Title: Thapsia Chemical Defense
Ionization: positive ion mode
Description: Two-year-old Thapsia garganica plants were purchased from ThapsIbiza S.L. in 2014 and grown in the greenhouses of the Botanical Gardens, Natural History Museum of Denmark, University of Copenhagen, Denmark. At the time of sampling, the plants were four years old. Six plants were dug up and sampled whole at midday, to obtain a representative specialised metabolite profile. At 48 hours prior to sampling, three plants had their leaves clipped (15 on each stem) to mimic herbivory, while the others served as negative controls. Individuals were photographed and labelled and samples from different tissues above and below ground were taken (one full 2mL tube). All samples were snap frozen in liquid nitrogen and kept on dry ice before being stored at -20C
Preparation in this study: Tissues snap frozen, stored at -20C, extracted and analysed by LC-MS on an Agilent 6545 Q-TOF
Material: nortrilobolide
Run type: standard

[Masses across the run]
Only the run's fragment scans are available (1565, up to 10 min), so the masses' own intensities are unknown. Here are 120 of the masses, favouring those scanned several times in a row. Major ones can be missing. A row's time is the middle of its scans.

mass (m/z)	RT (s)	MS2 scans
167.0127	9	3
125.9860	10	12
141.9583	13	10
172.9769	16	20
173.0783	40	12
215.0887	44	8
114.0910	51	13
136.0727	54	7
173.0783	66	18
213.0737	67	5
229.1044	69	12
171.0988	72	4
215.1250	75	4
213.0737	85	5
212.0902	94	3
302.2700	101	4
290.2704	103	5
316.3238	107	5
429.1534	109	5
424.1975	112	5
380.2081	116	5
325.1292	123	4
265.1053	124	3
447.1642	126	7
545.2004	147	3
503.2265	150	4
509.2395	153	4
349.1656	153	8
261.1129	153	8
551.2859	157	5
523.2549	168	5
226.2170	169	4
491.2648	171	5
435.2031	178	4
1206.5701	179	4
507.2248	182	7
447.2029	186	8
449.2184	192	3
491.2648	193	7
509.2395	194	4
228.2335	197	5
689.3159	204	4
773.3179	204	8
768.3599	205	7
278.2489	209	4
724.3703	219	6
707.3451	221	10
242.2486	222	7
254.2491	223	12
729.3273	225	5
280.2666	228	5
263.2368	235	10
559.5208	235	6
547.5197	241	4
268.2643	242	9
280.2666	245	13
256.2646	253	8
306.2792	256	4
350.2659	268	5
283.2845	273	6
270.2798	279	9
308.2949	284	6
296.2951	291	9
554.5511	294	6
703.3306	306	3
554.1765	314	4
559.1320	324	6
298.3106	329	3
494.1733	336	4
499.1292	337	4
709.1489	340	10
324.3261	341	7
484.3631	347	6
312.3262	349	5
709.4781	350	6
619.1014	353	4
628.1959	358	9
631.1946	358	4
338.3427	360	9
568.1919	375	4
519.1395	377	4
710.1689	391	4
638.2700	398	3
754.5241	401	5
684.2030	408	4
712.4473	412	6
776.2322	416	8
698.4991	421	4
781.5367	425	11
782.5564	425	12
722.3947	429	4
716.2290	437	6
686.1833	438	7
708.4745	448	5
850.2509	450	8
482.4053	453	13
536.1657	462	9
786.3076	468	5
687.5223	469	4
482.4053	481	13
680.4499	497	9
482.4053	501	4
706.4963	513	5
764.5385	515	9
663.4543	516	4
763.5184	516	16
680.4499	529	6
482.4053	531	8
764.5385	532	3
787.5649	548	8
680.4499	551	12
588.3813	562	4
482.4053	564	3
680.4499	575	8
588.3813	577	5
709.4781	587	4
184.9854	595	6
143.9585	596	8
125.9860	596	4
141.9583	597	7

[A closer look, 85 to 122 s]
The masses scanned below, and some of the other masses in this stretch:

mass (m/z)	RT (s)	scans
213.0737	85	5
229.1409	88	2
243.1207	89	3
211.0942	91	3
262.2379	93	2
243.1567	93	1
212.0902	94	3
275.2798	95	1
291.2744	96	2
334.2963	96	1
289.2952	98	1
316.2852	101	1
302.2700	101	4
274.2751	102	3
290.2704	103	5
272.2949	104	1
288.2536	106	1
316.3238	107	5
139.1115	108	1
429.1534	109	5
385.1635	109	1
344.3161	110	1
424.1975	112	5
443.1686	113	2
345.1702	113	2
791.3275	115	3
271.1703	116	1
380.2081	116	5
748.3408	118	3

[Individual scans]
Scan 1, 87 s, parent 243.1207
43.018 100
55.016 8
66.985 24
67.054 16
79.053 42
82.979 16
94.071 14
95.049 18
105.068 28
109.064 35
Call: Best ion formula, uncertain: C10H20NaO5+. Another ion of the same compound would help confirm this.
Peaks: m/z 109.064 C7H9O+; m/z 95.049 C6H7O+; m/z 79.053 C6H7+; m/z 67.054 C5H7+; m/z 55.016 CH4NaO+ loss of C9H16O4; m/z 43.018 C2H3O+

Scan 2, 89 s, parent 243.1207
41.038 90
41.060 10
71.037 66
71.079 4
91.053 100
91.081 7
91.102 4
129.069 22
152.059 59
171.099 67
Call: Best ion formula, uncertain: C10H20NaO5+. Another ion of the same compound would help confirm this.
Peaks: m/z 171.099 C7H16NaO3+ loss of C3H4O2; m/z 129.069 C10H9+; m/z 91.053 C7H7+; m/z 41.038 C3H5+

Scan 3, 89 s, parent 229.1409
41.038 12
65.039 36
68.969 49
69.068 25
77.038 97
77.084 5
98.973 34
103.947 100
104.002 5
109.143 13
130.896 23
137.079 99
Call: No confident match or formula.

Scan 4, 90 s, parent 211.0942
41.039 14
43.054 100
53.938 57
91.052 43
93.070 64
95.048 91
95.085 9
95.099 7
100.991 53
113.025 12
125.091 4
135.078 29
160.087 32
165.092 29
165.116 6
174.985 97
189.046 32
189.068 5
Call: Best ion formula, uncertain: C9H16NaO4+. A better scan would help confirm this.
Peaks: m/z 135.078 C7H12NaO+ loss of C2H4O3; m/z 95.085 C7H11+ loss of C2H5NaO4; m/z 95.048 C6H7O+; m/z 93.070 C7H9+; m/z 43.054 C3H7+ loss of C6H9NaO4; m/z 41.039 C3H5+ loss of C6H11NaO4

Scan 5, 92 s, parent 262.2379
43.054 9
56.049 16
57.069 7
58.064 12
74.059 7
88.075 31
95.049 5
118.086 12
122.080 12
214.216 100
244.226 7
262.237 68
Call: [M+H]+ of C14H31NO3; a weak lead is N,N-bis(2-hydroxyethyl)decan-1-amine oxide, CCCCCCCCCC[N+]([O-])(CCO)CCO or something close to it.
Peaks: m/z 262.237 precursor; m/z 244.226 C14H30NO2+ loss of H2O; m/z 214.216 C13H28NO+ loss of CH4O2; m/z 122.080 C4H12NO3+ loss of C10H20; m/z 118.086 C5H12NO2+ loss of C9H20O; m/z 95.049 C6H7O+; m/z 88.075 C4H10NO+ loss of C10H22O2; m/z 74.059 C3H8NO+ loss of C11H24O2; m/z 58.064 C3H8N+; m/z 57.069 C4H9+; m/z 56.049 C3H6N+; m/z 43.054 C3H7+

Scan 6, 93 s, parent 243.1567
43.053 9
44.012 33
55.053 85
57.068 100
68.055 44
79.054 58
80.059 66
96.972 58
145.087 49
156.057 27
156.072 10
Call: Low-mass fragments fit 55.053 C4H7+.

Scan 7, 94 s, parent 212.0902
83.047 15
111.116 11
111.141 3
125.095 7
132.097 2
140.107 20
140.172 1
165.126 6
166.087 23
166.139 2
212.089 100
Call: Neutral losses: C5H7NO3 to 83.047.

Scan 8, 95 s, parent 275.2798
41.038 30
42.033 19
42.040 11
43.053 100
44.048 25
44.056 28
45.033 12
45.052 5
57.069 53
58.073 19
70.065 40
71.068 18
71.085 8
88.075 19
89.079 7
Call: Candidate ion formulas, none certain: C14H35N4O+ 0.16. Low-mass fragments fit 88.075 C4H10NO+, 71.085 C5H11+, 70.065 C4H8N+, 57.069 C4H9+, 45.033 C2H5O+, 44.048 C2H6N+, 43.053 C3H7+, 42.033 C2H4N+, 41.038 C3H5+.

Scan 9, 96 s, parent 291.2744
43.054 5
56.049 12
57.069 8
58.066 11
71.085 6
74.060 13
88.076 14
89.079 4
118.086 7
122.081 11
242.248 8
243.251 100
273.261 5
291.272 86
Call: Low-mass fragments fit 118.086 C5H12NO2+, 88.076 C4H10NO+, 74.060 C3H8NO+, 71.085 C5H11+, 57.069 C4H9+, 56.049 C3H6N+, 43.054 C3H7+.

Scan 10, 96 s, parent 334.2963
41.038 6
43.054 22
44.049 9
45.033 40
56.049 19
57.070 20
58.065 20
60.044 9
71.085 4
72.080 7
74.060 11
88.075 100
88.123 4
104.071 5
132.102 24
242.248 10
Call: C18H40NO4+; most likely C18H39NO4 as [M+H]+. No structure assigned.
Peaks: m/z 242.248 C15H32NO+ loss of C3H8O3; m/z 132.102 C6H14NO2+; m/z 104.071 C4H10NO2+; m/z 88.075 C4H10NO+; m/z 74.060 C3H8NO+; m/z 72.080 C4H10N+; m/z 71.085 C5H11+; m/z 60.044 C2H6NO+; m/z 58.065 C3H8N+; m/z 57.070 C4H9+; m/z 56.049 C3H6N+; m/z 45.033 C2H5O+; m/z 44.049 C2H6N+; m/z 43.054 C3H7+; m/z 41.038 C3H5+

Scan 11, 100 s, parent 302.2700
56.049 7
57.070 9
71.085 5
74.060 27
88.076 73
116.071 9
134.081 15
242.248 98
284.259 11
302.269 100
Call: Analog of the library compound (CCCCCCCCCCCCCNC(CO)C(=O)O); mass difference +14.0157, +CH2. Formula C17H35NO3, [M+H]+. The formula is firmer than the structure.
Peaks: m/z 302.269 precursor; m/z 284.259 C17H34NO2+ loss of H2O; m/z 242.248 C15H32NO+ loss of C2H4O2; m/z 88.076 C4H10NO+; m/z 74.060 C3H8NO+; m/z 71.085 C5H11+; m/z 57.070 C4H9+; m/z 56.049 C3H6N+

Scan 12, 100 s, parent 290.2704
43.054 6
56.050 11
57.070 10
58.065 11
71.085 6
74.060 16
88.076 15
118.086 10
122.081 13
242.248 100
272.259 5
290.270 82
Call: C16H36NO3+; most likely C16H35NO3 as [M+H]+. No structure assigned. Likely class: Organonitrogen compounds.
Candidates for C16H35NO3 [M+H]+, with the chance of each: N,N-bis(2-hydroxyethyl)dodecan-1-amine oxide, CCCCCCCCCCCC[N+]([O-])(CCO)CCO: 49%; none of these: 51%
Peaks: m/z 290.270 precursor; m/z 272.259 C16H34NO2+ loss of H2O; m/z 242.248 C15H32NO+ loss of CH4O2; m/z 122.081 C4H12NO3+ loss of C12H24; m/z 118.086 C5H12NO2+ loss of C11H24O; m/z 88.076 C4H10NO+; m/z 74.060 C3H8NO+; m/z 71.085 C5H11+; m/z 58.065 C3H8N+; m/z 57.070 C4H9+; m/z 56.050 C3H6N+; m/z 43.054 C3H7+

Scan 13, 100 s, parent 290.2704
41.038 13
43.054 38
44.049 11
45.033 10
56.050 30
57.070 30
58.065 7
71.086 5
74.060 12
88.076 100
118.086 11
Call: Composition C16H36NO3+; not identified further.
Peaks: m/z 118.086 C5H12NO2+ loss of C11H24O; m/z 88.076 C4H10NO+; m/z 74.060 C3H8NO+; m/z 71.086 C5H11+; m/z 58.065 C3H8N+; m/z 57.070 C4H9+; m/z 56.050 C3H6N+; m/z 45.033 C2H5O+; m/z 44.049 C2H6N+; m/z 43.054 C3H7+; m/z 41.038 C3H5+

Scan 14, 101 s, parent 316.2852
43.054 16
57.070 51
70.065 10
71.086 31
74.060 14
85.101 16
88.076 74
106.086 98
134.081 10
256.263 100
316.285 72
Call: C18H38NO3+; most likely C18H37NO3 as [M+H]+. No structure assigned.
Candidates for C18H37NO3 [M+H]+, with the chance of each: N,N-bis(2-hydroxyethyl)tetradecanamide, CCCCCCCCCCCCCC(=O)N(CCO)CCO: 25%; none of these: 75%
Peaks: m/z 316.285 precursor; m/z 256.263 C16H34NO+ loss of C2H4O2; m/z 134.081 C5H12NO3+ loss of C13H26; m/z 106.086 C4H12NO2+; m/z 88.076 C4H10NO+; m/z 85.101 C6H13+; m/z 74.060 C3H8NO+; m/z 71.086 C5H11+; m/z 70.065 C4H8N+; m/z 57.070 C4H9+; m/z 43.054 C3H7+

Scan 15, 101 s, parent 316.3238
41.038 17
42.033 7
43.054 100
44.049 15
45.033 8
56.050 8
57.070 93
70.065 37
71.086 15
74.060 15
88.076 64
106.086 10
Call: C19H42NO2+; most likely C19H41NO2 as [M+H]+. No structure assigned. Likely class: Organonitrogen compounds.
Candidates for C19H41NO2 [M+H]+, with the chance of each: 2-[2-hydroxyethyl(pentadecyl)amino]ethanol, CCCCCCCCCCCCCCCN(CCO)CCO: 44%; 2-[2-hydroxyethyl(13-methyltetradecyl)amino]ethanol, CC(C)CCCCCCCCCCCCN(CCO)CCO: 4%; none of these: 52%
Peaks: m/z 106.086 C4H12NO2+; m/z 88.076 C4H10NO+; m/z 74.060 C3H8NO+; m/z 71.086 C5H11+; m/z 70.065 C4H8N+; m/z 57.070 C4H9+; m/z 56.050 C3H6N+; m/z 45.033 C2H5O+; m/z 44.049 C2H6N+; m/z 43.054 C3H7+; m/z 42.033 C2H4N+; m/z 41.038 C3H5+

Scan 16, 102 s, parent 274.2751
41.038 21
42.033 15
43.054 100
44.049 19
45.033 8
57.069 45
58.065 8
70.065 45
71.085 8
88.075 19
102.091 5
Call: Composition C16H36NO2+; not identified further.
Candidates, with the chance of each: Lauryldiethanolamine, CCCCCCCCCCCCN(CCO)CCO as [M+H]+: 25%; bis(2-hydroxyethyl)-methyl-undecylazanium, CCCCCCCCCCC[N+](C)(CCO)CCO as [M]+: 9%; Palmitic acid, CCCCCCCCCCCCCCCC(=O)O as [M+NH4]+: 5%; dihexyl-bis(2-hydroxyethyl)azanium, CCCCCC[N+](CCO)(CCO)CCCCCC as [M]+: 4%; CCCCCCCCCCCC[N+](C)(CO)CCO as [M]+ (in silico): 3%; none of these: 54%
Peaks: m/z 102.091 C5H12NO+ loss of C11H24O; m/z 88.075 C4H10NO+ loss of C12H26O; m/z 71.085 C5H11+; m/z 70.065 C4H8N+; m/z 58.065 C3H8N+; m/z 57.069 C4H9+; m/z 45.033 C2H5O+; m/z 44.049 C2H6N+; m/z 43.054 C3H7+; m/z 42.033 C2H4N+; m/z 41.038 C3H5+

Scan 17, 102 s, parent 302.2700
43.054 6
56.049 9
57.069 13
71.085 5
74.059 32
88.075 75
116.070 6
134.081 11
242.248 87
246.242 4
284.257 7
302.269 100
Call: Composition C17H36NO3+; not identified further. Likely class: Carboxylic acids and derivatives.
Peaks: m/z 302.269 precursor; m/z 284.257 C17H34NO2+ loss of H2O; m/z 246.242 C14H32NO2+ loss of C3H4O; m/z 242.248 C15H32NO+ loss of C2H4O2; m/z 134.081 C5H12NO3+ loss of C12H24; m/z 116.070 C5H10NO2+ loss of C12H26O; m/z 88.075 C4H10NO+; m/z 74.059 C3H8NO+; m/z 71.085 C5H11+; m/z 57.069 C4H9+; m/z 56.049 C3H6N+; m/z 43.054 C3H7+

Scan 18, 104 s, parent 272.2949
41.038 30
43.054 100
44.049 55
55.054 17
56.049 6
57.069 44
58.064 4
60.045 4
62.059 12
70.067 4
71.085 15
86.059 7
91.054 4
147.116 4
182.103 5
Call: C17H38NO+; most likely C17H37NO as [M+H]+. No structure assigned.
Candidates for C17H37NO [M+H]+, with the chance of each: CCCCCCCCCCCCCC(C)NCCO (in silico): 10%; none of these: 90%
Peaks: m/z 71.085 C5H11+; m/z 62.059 C2H8NO+; m/z 60.045 C2H6NO+; m/z 58.064 C3H8N+; m/z 57.069 C4H9+; m/z 56.049 C3H6N+; m/z 55.054 C4H7+; m/z 44.049 C2H6N+; m/z 43.054 C3H7+; m/z 41.038 C3H5+

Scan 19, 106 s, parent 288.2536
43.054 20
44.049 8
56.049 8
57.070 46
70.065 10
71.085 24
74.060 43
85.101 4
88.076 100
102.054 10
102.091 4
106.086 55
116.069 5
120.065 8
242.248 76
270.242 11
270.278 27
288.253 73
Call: C16H34NO3+; most likely C16H33NO3 as [M+H]+. No structure assigned. Likely class: Carboxylic acids and derivatives.
Candidates for C16H33NO3 [M+H]+, with the chance of each: 2-[dodecyl(2-hydroxyethyl)amino]acetic acid, CCCCCCCCCCCCN(CCO)CC(=O)O: 25%; none of these: 75%
Peaks: m/z 288.253 precursor; m/z 270.242 C16H32NO2+ loss of H2O; m/z 242.248 C15H32NO+ loss of CH2O2; m/z 120.065 C4H10NO3+ loss of C12H24; m/z 116.069 C5H10NO2+ loss of C11H24O; m/z 106.086 C4H12NO2+ loss of C12H22O; m/z 102.091 C5H12NO+ loss of C11H22O2; m/z 102.054 C4H8NO2+ loss of C12H26O; m/z 88.076 C4H10NO+; m/z 85.101 C6H13+; m/z 74.060 C3H8NO+; m/z 71.085 C5H11+; m/z 70.065 C4H8N+; m/z 57.070 C4H9+; m/z 56.049 C3H6N+; m/z 44.049 C2H6N+; m/z 43.054 C3H7+

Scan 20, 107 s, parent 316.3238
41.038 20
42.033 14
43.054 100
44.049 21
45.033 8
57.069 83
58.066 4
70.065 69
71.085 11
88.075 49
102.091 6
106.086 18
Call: C19H42NO2+; most likely C19H41NO2 as [M+H]+. No structure assigned. Likely class: Organonitrogen compounds.
Candidates for C19H41NO2 [M+H]+, with the chance of each: 2-[2-hydroxyethyl(pentadecyl)amino]ethanol, CCCCCCCCCCCCCCCN(CCO)CCO: 44%; 2-[2-hydroxyethyl(13-methyltetradecyl)amino]ethanol, CC(C)CCCCCCCCCCCCN(CCO)CCO: 4%; none of these: 52%
Peaks: m/z 106.086 C4H12NO2+; m/z 102.091 C5H12NO+; m/z 88.075 C4H10NO+; m/z 71.085 C5H11+; m/z 70.065 C4H8N+; m/z 58.066 C3H8N+; m/z 57.069 C4H9+; m/z 45.033 C2H5O+; m/z 44.049 C2H6N+; m/z 43.054 C3H7+; m/z 42.033 C2H4N+; m/z 41.038 C3H5+

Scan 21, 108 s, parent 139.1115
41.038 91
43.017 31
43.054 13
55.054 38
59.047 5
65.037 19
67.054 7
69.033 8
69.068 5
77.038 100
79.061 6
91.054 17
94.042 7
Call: C9H15O+; most likely C9H14O as [M+H]+. No structure assigned.
Peaks: m/z 91.054 C7H7+; m/z 77.038 C6H5+; m/z 69.033 C4H5O+ loss of C5H10; m/z 67.054 C5H7+ loss of C4H8O; m/z 65.037 C5H5+ loss of C4H10O; m/z 55.054 C4H7+ loss of C5H8O; m/z 43.054 C3H7+ loss of C6H8O; m/z 43.017 C2H3O+ loss of C7H12; m/z 41.038 C3H5+ loss of C6H10O

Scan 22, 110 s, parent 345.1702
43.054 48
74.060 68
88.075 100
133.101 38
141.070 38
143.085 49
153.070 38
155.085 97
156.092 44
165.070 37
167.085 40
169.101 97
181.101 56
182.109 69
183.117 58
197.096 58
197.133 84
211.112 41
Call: Reads as calcium adduct ion (CaC17H27N3O2+).

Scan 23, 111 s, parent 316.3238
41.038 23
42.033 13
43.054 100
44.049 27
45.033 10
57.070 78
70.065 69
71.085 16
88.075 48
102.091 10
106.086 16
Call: C19H42NO2+; most likely C19H41NO2 as [M+H]+. No structure assigned. Likely class: Organonitrogen compounds.
Candidates for C19H41NO2 [M+H]+, with the chance of each: 2-[2-hydroxyethyl(pentadecyl)amino]ethanol, CCCCCCCCCCCCCCCN(CCO)CCO: 44%; 2-[2-hydroxyethyl(13-methyltetradecyl)amino]ethanol, CC(C)CCCCCCCCCCCCN(CCO)CCO: 4%; none of these: 52%
Peaks: m/z 106.086 C4H12NO2+; m/z 102.091 C5H12NO+; m/z 88.075 C4H10NO+; m/z 71.085 C5H11+; m/z 70.065 C4H8N+; m/z 57.070 C4H9+; m/z 45.033 C2H5O+; m/z 44.049 C2H6N+; m/z 43.054 C3H7+; m/z 42.033 C2H4N+; m/z 41.038 C3H5+

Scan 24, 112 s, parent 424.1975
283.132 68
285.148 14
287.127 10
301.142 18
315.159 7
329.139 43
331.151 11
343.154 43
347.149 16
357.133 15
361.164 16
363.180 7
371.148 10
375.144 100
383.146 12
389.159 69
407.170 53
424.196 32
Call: C21H30NO8+; most likely C21H26O8 as [M+NH4]+. No structure assigned.
Peaks: m/z 424.196 precursor; m/z 407.170 C21H27O8+ loss of NH3; m/z 389.159 C21H25O7+ loss of H2O + NH3; m/z 375.144 C20H23O7+; m/z 371.148 C21H23O6+ loss of 2 H2O + NH3; m/z 363.180 C20H27O6+ loss of CH3NO2; m/z 361.164 C20H25O6+ loss of CH5NO2; m/z 357.133 C20H21O6+; m/z 347.149 C19H23O6+ loss of C2H7NO2; m/z 343.154 C20H23O5+; m/z 331.151 C19H23O5+ loss of C2H7NO3; m/z 329.139 C19H21O5+; m/z 315.159 C19H23O4+ loss of C2H7NO4; m/z 301.142 C18H21O4+ loss of C3H9NO4; m/z 287.127 C17H19O4+ loss of C4H11NO4; m/z 285.148 C18H21O3+ loss of C3H9NO5; m/z 283.132 C18H19O3+

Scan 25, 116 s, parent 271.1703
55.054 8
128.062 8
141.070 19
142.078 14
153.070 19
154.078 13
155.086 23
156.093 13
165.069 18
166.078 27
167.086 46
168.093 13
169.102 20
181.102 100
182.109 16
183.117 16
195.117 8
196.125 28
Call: Best ion formula, uncertain: C18H23O2+.
Peaks: m/z 196.125 C15H16+•; m/z 195.117 C15H15+ loss of C3H8O2; m/z 183.117 C14H15+ loss of C4H8O2; m/z 182.109 C14H14+•; m/z 181.102 C14H13+ loss of C4H10O2; m/z 169.102 C13H13+ loss of C5H10O2; m/z 168.093 C13H12+•; m/z 167.086 C13H11+ loss of C5H12O2; m/z 166.078 C13H10+•; m/z 156.093 C12H12+•; m/z 155.086 C12H11+ loss of C6H12O2; m/z 154.078 C12H10+•; m/z 153.070 C12H9+ loss of C6H14O2; m/z 142.078 C11H10+•; m/z 141.070 C11H9+ loss of C7H14O2; m/z 55.054 C4H7+

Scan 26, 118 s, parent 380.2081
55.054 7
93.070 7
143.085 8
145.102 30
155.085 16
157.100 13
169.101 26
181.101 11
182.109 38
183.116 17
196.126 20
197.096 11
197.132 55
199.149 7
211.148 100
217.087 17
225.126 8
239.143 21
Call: Best ion formula, uncertain: C20H30NO6+.
Peaks: m/z 239.143 C17H19O+; m/z 217.087 C13H13O3+ loss of C7H17NO3; m/z 211.148 C16H19+ loss of C4H11NO6; m/z 199.149 C15H19+ loss of C5H11NO6; m/z 197.132 C15H17+ loss of C5H13NO6; m/z 197.096 C14H13O+; m/z 196.126 C15H16+•; m/z 183.116 C14H15+ loss of C6H15NO6; m/z 182.109 C14H14+•; m/z 181.101 C14H13+; m/z 169.101 C13H13+; m/z 157.100 C12H13+; m/z 155.085 C12H11+; m/z 145.102 C11H13+; m/z 143.085 C11H11+; m/z 93.070 C7H9+; m/z 55.054 C4H7+

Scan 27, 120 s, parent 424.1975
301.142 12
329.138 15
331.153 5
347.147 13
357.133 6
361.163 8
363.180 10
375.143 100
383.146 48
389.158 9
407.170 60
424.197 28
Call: C21H30NO8+; most likely C21H26O8 as [M+NH4]+. No structure assigned.
Peaks: m/z 424.197 precursor; m/z 407.170 C21H27O8+ loss of NH3; m/z 389.158 C21H25O7+ loss of H2O + NH3; m/z 375.143 C20H23O7+; m/z 363.180 C20H27O6+ loss of CH3NO2; m/z 361.163 C20H25O6+ loss of CH5NO2; m/z 357.133 C20H21O6+; m/z 347.147 C19H23O6+ loss of C2H7NO2; m/z 331.153 C19H23O5+ loss of C2H7NO3; m/z 329.138 C19H21O5+; m/z 301.142 C18H21O4+ loss of C3H9NO4

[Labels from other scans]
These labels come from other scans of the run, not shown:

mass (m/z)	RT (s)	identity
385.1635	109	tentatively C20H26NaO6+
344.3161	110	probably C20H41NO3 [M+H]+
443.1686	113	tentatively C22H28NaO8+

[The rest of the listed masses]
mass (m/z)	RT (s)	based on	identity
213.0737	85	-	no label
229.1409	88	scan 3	no label
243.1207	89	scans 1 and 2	tentatively C10H20NaO5+
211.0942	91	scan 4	tentatively C9H16NaO4+
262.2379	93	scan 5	tentatively N,N-bis(2-hydroxyethyl)decan-1-amine oxide or an isomer, C14H31NO3 [M+H]+, usually a lab contaminant
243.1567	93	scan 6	no label
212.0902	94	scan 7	no label
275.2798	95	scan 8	no label
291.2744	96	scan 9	no label
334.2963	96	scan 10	probably C18H39NO4 [M+H]+
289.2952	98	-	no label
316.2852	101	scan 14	probably C18H37NO3 [M+H]+
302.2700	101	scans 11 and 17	probably C17H35NO3 [M+H]+
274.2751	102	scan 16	C16H36NO2+
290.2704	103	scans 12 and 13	probably C16H35NO3 [M+H]+
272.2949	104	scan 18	probably C17H37NO [M+H]+
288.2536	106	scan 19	probably C16H33NO3 [M+H]+
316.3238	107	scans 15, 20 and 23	probably C19H41NO2 [M+H]+
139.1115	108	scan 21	probably C9H14O [M+H]+
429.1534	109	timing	probably [M+Na]+ of the molecule that gives 424.1975 (C21H26O8)
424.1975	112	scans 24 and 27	probably C21H26O8 [M+NH4]+
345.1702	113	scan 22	probably a calcium adduct ion
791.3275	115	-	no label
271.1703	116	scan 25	tentatively C18H23O2+
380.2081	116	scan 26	tentatively C20H30NO6+
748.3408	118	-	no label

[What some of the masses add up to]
- At 112 s, 2 masses probably come from one molecule, C21H26O8: 424.1975 [M+NH4]+ and 429.1534 [M+Na]+.